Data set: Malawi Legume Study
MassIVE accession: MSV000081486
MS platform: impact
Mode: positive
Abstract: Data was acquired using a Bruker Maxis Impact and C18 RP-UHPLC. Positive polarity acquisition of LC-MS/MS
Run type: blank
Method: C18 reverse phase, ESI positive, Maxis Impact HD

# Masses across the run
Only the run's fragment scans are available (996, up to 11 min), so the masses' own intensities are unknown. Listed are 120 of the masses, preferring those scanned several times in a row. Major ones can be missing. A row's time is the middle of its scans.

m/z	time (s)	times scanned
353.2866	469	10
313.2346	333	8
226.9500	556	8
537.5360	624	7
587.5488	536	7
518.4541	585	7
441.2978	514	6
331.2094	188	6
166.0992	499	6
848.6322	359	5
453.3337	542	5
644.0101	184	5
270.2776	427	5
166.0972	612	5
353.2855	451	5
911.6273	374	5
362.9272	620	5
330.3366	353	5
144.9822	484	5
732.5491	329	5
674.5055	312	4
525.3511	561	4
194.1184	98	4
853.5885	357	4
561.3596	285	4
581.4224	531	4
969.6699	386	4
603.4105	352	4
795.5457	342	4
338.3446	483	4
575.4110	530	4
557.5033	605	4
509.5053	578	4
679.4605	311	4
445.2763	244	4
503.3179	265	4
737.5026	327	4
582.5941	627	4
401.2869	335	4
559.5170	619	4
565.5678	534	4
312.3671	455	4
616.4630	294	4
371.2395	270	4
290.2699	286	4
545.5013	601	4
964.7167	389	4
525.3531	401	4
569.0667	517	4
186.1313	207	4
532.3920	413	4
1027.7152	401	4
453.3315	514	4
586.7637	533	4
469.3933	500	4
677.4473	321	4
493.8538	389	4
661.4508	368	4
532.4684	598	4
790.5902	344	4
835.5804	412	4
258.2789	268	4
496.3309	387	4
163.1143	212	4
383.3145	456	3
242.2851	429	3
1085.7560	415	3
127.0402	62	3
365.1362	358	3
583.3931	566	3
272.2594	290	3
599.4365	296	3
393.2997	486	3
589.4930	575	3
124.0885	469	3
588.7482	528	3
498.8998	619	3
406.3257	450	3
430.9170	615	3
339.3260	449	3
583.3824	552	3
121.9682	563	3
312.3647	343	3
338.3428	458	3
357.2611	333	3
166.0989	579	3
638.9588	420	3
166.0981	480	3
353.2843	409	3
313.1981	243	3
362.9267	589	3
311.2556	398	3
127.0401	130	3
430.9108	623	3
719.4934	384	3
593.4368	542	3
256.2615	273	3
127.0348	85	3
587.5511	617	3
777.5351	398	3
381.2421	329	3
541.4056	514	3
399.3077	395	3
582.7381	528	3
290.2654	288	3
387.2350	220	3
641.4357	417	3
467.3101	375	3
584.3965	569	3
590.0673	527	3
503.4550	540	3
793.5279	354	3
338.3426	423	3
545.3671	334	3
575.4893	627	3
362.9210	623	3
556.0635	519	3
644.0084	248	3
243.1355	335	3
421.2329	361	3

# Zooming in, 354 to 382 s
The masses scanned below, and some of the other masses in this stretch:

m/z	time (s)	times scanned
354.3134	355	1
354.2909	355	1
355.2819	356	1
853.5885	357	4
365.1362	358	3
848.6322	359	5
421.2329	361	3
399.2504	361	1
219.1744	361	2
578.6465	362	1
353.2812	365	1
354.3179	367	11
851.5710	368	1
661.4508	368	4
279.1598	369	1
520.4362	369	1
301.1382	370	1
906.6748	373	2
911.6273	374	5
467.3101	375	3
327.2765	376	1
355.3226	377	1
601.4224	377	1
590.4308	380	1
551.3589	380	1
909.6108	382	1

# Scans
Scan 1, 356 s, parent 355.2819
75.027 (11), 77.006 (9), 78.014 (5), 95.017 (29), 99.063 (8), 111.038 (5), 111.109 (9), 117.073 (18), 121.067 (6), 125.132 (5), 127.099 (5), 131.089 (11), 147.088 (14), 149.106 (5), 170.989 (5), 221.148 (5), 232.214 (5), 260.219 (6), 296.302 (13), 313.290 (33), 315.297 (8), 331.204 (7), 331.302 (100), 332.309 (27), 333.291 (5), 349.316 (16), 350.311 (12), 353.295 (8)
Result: Best ion formula, uncertain: C21H39O4+. This scan alone may not settle the call. Some main peaks are unassigned, so the spectrum may be mixed.

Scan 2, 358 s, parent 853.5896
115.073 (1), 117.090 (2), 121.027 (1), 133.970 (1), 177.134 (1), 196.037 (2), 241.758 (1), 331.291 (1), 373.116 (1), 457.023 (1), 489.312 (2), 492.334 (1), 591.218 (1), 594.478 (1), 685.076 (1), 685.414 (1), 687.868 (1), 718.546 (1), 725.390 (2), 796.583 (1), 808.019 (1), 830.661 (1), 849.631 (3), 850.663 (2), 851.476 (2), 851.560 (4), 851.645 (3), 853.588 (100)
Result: Ion formula C42H86NaO15+; adduct and structure open. This ion alone may not settle the call.

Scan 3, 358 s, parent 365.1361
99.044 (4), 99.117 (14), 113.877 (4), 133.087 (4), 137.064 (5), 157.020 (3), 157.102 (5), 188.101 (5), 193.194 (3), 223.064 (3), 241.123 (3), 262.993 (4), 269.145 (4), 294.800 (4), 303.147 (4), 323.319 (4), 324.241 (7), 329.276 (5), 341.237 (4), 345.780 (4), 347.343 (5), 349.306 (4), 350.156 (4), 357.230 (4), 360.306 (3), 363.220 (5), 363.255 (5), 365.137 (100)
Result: Low-mass fragments fit 157.102 C12H13+, 99.117 C7H15+. No formula scored well. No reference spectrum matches.

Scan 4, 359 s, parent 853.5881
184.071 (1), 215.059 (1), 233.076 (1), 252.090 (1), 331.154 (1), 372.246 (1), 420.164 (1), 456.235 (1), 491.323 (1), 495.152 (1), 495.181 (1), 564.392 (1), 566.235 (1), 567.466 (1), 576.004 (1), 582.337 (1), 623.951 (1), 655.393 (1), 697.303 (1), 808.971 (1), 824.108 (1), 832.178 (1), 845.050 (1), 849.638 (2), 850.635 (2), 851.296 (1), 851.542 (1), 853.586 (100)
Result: Ion formula C42H86NaO15+; adduct and structure open. This ion alone may not settle the call.

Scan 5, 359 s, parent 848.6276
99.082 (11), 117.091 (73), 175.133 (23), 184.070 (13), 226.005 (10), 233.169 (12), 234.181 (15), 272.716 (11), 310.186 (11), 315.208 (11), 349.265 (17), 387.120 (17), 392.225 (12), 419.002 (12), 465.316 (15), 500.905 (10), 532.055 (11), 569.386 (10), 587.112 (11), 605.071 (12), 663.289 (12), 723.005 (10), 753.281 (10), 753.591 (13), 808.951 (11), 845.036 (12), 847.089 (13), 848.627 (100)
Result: Best ion formula, uncertain: C42H90NO15+. This ion alone may not settle the call.

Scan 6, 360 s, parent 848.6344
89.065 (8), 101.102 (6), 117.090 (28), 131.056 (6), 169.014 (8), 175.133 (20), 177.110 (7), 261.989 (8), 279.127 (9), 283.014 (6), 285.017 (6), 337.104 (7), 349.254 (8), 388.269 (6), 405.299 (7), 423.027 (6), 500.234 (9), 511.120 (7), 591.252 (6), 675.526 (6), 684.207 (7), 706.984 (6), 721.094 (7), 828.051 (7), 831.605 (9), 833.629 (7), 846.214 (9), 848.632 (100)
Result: Best ion formula, uncertain: C42H90NO15+. This ion alone may not settle the call.

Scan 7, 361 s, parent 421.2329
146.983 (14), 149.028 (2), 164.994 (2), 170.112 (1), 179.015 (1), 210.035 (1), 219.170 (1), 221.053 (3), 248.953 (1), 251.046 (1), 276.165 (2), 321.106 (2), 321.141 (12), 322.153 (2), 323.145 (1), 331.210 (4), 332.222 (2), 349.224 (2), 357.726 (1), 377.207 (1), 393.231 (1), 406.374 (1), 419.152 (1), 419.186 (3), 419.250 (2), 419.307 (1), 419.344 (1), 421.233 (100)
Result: [M+Na]+ of C18H39O7P; best candidate, uncertain: Tri(butoxyethyl)phosphate, CCCCOCCOP(=O)(OCCOCCCC)OCCOCCCC.

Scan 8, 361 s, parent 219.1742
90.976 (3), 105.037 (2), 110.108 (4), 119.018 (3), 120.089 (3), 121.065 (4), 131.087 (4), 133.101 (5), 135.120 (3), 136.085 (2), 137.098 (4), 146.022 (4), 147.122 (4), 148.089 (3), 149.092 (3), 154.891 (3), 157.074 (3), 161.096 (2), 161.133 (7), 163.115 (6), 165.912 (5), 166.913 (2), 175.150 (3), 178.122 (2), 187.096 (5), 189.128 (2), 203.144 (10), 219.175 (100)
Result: Ion formula C15H23O+; adduct and structure open.

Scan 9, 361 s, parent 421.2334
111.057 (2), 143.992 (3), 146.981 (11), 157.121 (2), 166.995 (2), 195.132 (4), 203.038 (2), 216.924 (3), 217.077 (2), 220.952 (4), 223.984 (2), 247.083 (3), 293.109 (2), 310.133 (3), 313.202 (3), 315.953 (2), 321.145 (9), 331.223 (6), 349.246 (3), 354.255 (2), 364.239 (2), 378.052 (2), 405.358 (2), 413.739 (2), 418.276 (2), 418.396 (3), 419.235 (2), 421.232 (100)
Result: Best ion formula, uncertain: C18H39NaO7P+. This scan alone may not settle the call.

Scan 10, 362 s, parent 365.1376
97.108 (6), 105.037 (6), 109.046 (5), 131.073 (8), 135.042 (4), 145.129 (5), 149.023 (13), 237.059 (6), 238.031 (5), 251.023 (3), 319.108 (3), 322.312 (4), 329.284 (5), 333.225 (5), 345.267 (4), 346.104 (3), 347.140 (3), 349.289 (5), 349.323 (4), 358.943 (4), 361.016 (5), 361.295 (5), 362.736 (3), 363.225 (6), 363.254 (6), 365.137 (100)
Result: Ion formula C20H22NaO5+; adduct and structure open. This ion alone may not settle the call.

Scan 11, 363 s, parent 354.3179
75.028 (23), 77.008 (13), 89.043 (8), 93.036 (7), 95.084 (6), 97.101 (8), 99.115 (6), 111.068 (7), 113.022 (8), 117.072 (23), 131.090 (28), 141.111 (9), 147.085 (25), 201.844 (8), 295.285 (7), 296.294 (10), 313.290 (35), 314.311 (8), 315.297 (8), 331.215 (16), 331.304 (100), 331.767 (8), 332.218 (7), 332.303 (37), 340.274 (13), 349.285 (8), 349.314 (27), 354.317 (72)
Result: Low-mass fragments fit 97.101 C7H13+. No formula scored well. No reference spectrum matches.

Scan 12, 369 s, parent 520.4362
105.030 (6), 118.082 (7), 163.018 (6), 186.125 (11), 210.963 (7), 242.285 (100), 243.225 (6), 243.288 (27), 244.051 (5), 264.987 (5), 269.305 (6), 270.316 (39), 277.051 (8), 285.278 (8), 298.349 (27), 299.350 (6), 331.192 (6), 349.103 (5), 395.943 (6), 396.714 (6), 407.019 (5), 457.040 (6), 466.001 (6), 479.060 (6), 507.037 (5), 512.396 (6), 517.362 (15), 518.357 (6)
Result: Best ion formula, uncertain: C32H58NO4+.
Fragment ions:
242.285 = C16H36N+
270.316 = C18H40N+
285.278 = C18H37O2+
298.349 = C20H44N+

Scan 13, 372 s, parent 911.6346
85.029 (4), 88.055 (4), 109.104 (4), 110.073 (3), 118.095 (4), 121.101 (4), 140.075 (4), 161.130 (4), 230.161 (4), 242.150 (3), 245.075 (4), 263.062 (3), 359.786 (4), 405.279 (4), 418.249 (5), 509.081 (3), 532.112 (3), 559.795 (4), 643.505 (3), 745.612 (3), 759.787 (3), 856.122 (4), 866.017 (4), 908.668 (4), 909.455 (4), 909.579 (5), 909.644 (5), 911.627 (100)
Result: Best ion formula, uncertain: C45H92NaO16+. This ion alone may not settle the call.

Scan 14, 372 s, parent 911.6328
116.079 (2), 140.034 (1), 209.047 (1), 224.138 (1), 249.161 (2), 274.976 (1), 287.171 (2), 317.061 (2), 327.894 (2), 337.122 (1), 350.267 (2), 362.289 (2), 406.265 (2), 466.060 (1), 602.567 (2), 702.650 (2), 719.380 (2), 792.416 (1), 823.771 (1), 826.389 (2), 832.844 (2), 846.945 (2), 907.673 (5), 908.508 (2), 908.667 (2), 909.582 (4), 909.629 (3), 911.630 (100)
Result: Ion formula C45H92NaO16+; adduct and structure open. This ion alone may not settle the call.

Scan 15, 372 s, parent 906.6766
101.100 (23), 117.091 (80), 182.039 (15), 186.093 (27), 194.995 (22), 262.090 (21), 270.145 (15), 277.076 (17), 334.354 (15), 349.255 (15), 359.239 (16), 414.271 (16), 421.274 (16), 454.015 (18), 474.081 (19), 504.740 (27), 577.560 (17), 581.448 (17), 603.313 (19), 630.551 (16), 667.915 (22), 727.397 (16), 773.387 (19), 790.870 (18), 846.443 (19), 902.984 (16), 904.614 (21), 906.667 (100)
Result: Best ion formula, uncertain: C45H96NO16+. This ion alone may not settle the call.

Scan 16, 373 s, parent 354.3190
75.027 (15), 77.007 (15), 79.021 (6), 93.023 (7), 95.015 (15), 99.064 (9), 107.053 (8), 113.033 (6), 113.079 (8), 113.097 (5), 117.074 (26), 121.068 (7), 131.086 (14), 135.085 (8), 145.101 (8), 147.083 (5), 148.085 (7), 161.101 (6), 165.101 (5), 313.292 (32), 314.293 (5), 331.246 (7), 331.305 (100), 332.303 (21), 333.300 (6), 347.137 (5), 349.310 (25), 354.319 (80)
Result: Low-mass fragments fit 145.101 C11H13+, 131.086 C10H11+, 113.097 C7H13O+. No formula scored well. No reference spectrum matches.

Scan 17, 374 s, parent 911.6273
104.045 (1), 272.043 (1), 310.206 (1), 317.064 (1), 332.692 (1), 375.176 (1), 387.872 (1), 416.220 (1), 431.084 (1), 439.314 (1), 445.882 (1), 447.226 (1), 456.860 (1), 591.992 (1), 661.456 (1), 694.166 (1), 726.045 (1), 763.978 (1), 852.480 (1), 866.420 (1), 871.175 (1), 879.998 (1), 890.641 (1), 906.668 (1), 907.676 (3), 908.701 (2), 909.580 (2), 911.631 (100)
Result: Ion formula C45H92NaO16+; adduct and structure open. This ion alone may not settle the call.

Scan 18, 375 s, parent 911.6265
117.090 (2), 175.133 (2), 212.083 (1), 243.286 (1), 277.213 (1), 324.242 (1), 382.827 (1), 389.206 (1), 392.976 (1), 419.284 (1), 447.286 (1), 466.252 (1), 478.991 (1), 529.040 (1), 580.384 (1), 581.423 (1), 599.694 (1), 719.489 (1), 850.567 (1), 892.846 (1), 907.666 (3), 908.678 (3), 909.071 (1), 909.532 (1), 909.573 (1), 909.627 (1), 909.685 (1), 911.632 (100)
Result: Ion formula C45H92NaO16+; adduct and structure open. This ion alone may not settle the call.

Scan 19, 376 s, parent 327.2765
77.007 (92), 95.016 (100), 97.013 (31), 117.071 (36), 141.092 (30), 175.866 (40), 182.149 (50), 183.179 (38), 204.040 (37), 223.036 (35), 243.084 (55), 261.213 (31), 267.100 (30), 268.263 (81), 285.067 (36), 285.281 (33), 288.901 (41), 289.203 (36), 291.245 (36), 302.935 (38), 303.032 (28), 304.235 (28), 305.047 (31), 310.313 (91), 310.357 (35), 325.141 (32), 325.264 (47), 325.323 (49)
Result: Low-mass fragments fit 117.071 C9H9+. No formula scored well. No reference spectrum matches.

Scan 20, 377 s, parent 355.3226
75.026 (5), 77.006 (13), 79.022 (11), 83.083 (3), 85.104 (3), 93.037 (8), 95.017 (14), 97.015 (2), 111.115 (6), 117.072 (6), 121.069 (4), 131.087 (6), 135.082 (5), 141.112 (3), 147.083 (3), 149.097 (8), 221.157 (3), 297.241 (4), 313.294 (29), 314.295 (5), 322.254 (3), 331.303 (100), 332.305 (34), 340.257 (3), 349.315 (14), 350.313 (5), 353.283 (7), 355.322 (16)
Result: Low-mass fragments fit 149.097 C10H13O+, 135.082 C9H11O+, 131.087 C10H11+. No formula scored well. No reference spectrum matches.

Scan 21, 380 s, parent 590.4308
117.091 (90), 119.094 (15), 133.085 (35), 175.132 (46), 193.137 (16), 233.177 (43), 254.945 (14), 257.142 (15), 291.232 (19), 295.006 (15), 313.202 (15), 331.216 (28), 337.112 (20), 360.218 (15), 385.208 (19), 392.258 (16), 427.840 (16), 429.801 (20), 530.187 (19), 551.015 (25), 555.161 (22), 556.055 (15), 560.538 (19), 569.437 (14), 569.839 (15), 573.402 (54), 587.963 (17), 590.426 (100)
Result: Precursor loses NH3 to 573.402. Formula candidates: C37H56N3O3+ 0.42. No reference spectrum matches.

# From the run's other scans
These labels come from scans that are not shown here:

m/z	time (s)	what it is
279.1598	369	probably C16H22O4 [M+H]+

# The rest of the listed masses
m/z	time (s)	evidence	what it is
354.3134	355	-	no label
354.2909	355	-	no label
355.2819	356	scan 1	tentatively C21H39O4+ (the spectrum may be mixed)
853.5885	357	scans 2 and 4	probably C42H86NaO15+
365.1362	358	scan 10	probably C20H22NaO5+
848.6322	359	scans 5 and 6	tentatively C42H90NO15+
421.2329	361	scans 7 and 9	tentatively Tri(butoxyethyl)phosphate, C18H39O7P [M+Na]+, usually a lab contaminant
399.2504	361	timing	probably [M+H]+ of the molecule that gives 421.2329 (tentatively Tri(butoxyethyl)phosphate), usually a lab contaminant
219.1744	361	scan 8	probably C15H23O+
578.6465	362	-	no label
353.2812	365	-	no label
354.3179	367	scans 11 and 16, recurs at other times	no label (perhaps background, or a peak's tail)
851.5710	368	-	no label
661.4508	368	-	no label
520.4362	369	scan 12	tentatively C32H58NO4+
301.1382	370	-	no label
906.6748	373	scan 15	tentatively C45H96NO16+
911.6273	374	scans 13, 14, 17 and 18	tentatively C45H92NaO16+
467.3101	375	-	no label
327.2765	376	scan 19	no label
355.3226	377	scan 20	no label
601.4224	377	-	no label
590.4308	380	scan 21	no label
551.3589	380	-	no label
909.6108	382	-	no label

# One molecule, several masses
- At 361 s, 2 masses probably come from one molecule, tentatively Tri(butoxyethyl)phosphate (C18H39O7P), usually a lab contaminant: 421.2329 [M+Na]+ and 399.2504 [M+H]+.